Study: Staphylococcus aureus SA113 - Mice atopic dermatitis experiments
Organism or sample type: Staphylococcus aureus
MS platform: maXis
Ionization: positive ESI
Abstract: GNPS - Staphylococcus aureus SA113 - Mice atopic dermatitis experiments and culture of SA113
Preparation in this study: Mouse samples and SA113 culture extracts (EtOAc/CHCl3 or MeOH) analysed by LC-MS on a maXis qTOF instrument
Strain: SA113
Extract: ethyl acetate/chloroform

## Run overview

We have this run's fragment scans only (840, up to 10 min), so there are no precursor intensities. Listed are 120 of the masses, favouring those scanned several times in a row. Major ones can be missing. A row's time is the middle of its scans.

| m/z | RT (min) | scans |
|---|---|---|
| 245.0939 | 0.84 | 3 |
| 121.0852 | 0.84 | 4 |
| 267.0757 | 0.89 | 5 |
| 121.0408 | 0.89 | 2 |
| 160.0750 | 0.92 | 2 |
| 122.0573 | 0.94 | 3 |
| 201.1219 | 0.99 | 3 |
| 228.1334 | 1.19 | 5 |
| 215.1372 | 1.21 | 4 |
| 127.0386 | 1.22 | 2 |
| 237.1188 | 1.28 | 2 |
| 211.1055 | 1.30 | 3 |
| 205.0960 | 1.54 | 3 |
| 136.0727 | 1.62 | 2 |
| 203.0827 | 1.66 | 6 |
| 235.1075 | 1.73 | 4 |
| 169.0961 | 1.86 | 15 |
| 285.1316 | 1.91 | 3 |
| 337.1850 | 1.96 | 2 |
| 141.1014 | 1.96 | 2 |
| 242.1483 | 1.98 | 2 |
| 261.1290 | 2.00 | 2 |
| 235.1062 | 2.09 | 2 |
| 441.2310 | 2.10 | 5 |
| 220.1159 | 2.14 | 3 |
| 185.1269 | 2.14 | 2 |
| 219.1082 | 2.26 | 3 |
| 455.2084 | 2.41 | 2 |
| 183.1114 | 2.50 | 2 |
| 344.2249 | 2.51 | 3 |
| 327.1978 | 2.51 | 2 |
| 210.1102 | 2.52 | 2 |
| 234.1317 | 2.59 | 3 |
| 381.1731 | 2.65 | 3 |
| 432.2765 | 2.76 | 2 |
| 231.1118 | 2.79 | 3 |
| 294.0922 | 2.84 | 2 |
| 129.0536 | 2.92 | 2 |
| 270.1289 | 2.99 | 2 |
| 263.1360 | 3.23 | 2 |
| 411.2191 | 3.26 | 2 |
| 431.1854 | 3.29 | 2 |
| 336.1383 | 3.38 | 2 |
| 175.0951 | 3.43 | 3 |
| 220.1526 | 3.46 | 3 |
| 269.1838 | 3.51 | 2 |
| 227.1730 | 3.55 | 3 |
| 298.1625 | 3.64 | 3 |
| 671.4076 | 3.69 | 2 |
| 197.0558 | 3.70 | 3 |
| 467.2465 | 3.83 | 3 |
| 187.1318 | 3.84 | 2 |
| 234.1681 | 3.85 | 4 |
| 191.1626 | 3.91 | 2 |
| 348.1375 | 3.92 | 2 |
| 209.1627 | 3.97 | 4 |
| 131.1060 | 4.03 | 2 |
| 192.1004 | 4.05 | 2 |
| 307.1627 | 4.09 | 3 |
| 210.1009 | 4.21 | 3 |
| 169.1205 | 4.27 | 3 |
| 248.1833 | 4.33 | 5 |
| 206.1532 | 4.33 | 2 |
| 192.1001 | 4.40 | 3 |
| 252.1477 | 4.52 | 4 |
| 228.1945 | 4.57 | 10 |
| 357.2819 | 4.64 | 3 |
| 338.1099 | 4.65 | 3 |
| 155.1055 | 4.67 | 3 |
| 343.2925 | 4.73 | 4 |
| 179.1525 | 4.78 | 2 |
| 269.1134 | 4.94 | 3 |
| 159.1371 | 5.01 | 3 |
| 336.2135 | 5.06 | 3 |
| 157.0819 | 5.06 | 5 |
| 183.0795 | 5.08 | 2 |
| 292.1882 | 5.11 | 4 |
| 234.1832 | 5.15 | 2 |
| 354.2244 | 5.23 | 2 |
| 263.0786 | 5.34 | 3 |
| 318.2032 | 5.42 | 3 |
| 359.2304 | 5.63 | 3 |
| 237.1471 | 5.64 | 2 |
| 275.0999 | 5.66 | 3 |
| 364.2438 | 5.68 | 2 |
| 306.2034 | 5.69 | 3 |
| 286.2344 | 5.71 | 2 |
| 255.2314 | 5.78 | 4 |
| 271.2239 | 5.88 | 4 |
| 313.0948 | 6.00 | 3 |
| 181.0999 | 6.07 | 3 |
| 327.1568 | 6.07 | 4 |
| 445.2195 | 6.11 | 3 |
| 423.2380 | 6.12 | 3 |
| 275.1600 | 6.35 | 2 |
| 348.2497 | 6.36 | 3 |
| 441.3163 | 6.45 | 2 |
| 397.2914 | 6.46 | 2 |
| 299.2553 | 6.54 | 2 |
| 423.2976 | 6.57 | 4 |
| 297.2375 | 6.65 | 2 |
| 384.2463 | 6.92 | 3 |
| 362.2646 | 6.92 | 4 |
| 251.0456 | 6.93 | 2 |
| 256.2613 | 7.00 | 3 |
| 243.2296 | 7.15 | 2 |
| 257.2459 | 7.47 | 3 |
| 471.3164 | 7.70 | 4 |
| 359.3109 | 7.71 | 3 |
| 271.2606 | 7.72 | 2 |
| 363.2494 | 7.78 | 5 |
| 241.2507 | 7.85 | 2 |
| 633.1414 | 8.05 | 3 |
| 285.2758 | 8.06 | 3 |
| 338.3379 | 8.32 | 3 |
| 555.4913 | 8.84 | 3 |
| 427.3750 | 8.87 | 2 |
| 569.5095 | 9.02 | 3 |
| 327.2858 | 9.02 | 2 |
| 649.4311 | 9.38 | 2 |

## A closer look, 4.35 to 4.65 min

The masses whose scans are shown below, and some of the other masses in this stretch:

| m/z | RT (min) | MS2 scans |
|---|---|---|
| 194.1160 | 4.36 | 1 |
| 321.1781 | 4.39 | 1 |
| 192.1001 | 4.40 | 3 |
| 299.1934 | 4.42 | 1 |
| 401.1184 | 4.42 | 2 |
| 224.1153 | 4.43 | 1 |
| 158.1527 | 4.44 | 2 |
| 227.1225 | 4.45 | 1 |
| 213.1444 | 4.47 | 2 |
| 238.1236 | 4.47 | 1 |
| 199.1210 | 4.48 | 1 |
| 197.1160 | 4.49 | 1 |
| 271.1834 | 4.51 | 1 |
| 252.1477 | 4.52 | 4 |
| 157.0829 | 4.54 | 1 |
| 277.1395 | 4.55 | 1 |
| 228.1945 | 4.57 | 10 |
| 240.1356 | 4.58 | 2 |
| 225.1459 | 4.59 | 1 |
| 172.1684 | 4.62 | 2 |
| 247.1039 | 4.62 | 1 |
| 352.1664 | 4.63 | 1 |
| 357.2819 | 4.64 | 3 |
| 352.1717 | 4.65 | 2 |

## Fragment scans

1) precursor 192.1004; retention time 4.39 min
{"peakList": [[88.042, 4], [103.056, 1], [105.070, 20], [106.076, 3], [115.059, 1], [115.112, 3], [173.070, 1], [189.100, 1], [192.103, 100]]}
Ion formula probably C11H14NO2+.
Fragment ions: 105.070 = C8H9+ (loss of C3H5NO2); 192.103 = C11H14NO2+ (precursor)

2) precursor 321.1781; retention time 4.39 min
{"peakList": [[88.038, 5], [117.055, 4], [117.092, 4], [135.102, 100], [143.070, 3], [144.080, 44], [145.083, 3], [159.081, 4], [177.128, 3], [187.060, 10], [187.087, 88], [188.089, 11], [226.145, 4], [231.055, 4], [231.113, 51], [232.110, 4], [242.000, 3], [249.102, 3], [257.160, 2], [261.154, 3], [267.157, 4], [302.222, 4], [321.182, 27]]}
Fragments with one fitting formula: 135.102 C6H15O3+. Tentative formulas, best first: C17H25N2O4+ 0.48. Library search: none.

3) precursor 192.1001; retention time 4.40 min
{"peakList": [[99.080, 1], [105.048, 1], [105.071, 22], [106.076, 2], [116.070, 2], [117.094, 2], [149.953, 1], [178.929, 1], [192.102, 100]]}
Ion formula probably C11H14NO2+.
Fragment ions: 99.080 = C6H11O+ (loss of C5H3NO); 105.071 = C8H9+ (loss of C3H5NO2); 116.070 = C5H10NO2+ (loss of C6H4); 192.102 = C11H14NO2+ (precursor)

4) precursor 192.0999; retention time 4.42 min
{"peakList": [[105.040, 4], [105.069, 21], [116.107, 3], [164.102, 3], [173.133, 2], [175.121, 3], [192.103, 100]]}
Ion formula probably C11H14NO2+.
Fragment ions: 105.069 = C8H9+ (loss of C3H5NO2); 192.103 = C11H14NO2+ (precursor)

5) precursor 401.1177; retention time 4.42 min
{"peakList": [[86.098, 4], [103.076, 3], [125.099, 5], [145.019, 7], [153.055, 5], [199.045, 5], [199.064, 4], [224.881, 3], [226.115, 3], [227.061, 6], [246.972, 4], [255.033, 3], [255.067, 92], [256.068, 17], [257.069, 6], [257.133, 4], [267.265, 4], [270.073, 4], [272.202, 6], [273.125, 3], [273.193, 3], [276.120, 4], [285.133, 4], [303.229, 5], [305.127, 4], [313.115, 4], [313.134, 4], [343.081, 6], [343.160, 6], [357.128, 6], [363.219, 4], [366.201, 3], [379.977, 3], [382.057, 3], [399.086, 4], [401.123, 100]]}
Ion formula probably C19H22NaO8+.
Fragment ions: 153.055 = C8H9O3+; 199.045 = C5H11O8+; 255.067 = C15H11O4+; 357.128 = C18H22NaO6+ (loss of CO2); 401.123 = C19H22NaO8+ (precursor)

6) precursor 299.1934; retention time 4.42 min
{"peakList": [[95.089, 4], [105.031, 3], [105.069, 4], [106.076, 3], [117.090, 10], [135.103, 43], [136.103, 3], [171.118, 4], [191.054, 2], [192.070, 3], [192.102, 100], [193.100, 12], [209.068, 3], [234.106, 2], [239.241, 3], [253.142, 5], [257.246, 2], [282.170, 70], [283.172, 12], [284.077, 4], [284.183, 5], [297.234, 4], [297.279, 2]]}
Neutral losses: NH3 to 282.170. Tentative formulas, best first: C15H27N2O4+ 0.86. Under C15H27N2O4+: fragments: 282.170 C15H24NO4+, 253.142 C14H21O4+, 171.118 C13H15+, 135.103 C6H15O3+, 117.090 C6H13O2+, 105.069 C8H9+. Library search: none.

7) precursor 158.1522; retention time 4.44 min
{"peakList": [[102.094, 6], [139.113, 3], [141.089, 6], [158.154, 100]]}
Ion formula probably C9H20NO+.

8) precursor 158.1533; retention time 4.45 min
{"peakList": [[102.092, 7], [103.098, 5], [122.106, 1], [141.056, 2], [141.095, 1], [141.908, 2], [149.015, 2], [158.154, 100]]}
C9H20NO+; most likely C9H19NO as [M+H]+. No structure assigned.
Fragment ions: 102.092 = C5H12NO+ (loss of C4H8); 158.154 = C9H20NO+ (precursor)

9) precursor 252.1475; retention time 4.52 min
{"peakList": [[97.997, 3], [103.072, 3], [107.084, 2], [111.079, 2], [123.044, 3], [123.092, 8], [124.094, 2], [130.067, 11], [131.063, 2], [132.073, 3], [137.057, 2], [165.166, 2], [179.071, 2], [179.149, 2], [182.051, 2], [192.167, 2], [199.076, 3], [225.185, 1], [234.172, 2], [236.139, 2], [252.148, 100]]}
Fragments with one fitting formula: 123.092 C7H11N2+. Tentative formulas, best first: C16H18N3+ 0.27. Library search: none.

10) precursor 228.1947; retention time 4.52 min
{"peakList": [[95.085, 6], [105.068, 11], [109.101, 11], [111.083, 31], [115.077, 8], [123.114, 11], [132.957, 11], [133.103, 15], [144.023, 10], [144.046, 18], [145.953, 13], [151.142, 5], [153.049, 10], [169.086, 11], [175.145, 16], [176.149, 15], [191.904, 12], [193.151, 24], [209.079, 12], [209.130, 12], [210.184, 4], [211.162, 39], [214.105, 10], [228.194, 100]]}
Ion formula probably C13H26NO2+.

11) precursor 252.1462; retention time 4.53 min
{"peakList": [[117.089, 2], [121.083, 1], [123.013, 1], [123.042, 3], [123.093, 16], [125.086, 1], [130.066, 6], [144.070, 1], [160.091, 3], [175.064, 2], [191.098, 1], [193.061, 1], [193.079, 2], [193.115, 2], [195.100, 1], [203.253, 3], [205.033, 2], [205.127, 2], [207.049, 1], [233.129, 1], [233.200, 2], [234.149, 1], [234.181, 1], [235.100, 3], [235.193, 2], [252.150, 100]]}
Fragments with one fitting formula: 130.066 C9H8N+, 123.093 C7H11N2+. Formula: undetermined. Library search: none.

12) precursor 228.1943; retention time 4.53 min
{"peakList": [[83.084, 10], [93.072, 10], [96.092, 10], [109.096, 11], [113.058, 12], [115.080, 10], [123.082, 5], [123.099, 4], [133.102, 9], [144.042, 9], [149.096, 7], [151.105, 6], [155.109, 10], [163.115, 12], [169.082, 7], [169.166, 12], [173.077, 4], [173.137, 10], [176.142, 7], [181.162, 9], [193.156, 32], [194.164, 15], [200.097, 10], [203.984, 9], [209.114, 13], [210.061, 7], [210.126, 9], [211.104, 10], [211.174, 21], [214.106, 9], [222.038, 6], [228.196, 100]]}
Ion formula probably C13H26NO2+.

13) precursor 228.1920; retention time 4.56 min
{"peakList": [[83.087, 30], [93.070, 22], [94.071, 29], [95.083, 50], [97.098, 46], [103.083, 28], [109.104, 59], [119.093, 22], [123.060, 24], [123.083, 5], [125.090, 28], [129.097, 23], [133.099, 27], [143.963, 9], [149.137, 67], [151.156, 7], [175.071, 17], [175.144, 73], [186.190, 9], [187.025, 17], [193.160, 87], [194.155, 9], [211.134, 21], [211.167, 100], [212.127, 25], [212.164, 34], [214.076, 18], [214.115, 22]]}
Composition C13H26NO2+; not identified further. A better scan would help confirm this.

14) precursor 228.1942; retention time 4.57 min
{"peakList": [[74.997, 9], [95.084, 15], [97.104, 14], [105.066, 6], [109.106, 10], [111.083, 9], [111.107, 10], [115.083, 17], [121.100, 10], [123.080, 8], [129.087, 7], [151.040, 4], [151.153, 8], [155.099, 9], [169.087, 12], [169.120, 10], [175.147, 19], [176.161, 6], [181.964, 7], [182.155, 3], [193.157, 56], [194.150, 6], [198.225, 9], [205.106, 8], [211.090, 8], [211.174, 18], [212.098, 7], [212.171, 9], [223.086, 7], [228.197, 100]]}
Composition C13H26NO2+; not identified further.

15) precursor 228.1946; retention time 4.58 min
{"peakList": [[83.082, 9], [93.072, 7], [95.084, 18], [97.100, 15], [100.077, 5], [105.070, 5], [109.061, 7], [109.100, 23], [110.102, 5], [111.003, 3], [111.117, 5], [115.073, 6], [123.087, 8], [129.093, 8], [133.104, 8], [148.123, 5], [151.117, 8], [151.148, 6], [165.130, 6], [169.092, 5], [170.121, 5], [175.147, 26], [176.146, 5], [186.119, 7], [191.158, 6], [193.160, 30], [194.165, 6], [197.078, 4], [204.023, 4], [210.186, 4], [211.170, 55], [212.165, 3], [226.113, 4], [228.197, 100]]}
Composition C13H26NO2+; not identified further.
Fragment ions: 93.072 = C7H9+; 95.084 = C7H11+; 97.100 = C7H13+; 100.077 = C5H10NO+; 105.070 = C8H9+; 109.100 = C8H13+; 111.117 = C8H15+; 151.148 = C11H19+ (loss of C2H7NO2); 175.147 = C13H19+ (loss of 2 H2O + NH3); 193.160 = C13H21O+ (loss of H2O + NH3); 210.186 = C13H24NO+ (loss of H2O); 211.170 = C13H23O2+ (loss of NH3); 212.165 = C12H22NO2+ (loss of CH4); 228.197 = C13H26NO2+ (precursor)

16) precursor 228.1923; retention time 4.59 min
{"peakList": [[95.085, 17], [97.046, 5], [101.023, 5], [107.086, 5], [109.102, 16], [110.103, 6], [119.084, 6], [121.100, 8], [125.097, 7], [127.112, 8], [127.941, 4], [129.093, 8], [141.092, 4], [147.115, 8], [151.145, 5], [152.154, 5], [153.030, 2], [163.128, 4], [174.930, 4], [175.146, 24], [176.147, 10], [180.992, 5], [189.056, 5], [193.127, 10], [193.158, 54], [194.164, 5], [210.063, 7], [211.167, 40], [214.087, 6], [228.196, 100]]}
Ion formula probably C13H26NO2+.

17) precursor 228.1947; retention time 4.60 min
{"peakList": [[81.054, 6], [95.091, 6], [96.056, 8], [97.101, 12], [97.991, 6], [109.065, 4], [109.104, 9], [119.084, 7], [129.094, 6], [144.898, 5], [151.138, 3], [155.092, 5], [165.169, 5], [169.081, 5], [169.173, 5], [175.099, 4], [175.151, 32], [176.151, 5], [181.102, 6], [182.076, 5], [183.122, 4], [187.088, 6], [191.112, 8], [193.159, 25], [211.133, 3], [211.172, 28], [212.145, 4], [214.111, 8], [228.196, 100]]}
Ion formula probably C13H26NO2+.

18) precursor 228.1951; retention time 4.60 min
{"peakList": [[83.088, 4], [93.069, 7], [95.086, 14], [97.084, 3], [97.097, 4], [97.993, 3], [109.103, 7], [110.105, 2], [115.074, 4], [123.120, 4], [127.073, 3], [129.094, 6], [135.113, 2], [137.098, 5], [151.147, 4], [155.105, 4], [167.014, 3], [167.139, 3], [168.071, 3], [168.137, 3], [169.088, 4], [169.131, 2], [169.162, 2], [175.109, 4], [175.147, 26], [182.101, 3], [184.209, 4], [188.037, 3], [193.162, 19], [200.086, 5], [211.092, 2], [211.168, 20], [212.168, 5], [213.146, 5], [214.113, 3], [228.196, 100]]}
C13H26NO2+; most likely C13H25NO2 as [M+H]+. No structure assigned.

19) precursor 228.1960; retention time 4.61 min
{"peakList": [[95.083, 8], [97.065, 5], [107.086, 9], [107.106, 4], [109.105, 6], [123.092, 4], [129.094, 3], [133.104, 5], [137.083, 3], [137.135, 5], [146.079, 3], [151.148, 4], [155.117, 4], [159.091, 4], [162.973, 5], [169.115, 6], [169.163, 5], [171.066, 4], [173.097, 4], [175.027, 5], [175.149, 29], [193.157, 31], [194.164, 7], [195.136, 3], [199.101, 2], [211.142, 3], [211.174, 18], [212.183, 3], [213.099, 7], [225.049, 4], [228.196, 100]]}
Ion formula probably C13H26NO2+.

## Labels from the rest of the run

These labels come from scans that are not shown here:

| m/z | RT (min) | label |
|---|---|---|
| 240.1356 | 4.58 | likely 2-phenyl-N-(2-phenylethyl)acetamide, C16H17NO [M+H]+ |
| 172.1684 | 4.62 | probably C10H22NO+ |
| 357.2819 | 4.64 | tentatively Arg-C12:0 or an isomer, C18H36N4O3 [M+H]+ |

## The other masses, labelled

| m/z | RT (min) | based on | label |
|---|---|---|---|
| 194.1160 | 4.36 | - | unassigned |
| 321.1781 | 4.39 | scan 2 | unassigned |
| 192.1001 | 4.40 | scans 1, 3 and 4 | tentatively C11H14NO2+ |
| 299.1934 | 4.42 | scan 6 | unassigned |
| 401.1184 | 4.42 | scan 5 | tentatively C19H22NaO8+ |
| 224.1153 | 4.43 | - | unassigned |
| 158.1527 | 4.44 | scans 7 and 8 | probably C9H19NO [M+H]+ |
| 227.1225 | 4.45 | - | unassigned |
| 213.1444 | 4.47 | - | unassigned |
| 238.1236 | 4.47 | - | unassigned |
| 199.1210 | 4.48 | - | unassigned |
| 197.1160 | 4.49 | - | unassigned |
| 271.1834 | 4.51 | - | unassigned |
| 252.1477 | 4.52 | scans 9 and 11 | unassigned |
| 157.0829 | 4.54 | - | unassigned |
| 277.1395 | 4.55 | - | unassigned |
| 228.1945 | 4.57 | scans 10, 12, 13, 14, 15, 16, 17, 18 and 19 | probably C13H25NO2 [M+H]+ |
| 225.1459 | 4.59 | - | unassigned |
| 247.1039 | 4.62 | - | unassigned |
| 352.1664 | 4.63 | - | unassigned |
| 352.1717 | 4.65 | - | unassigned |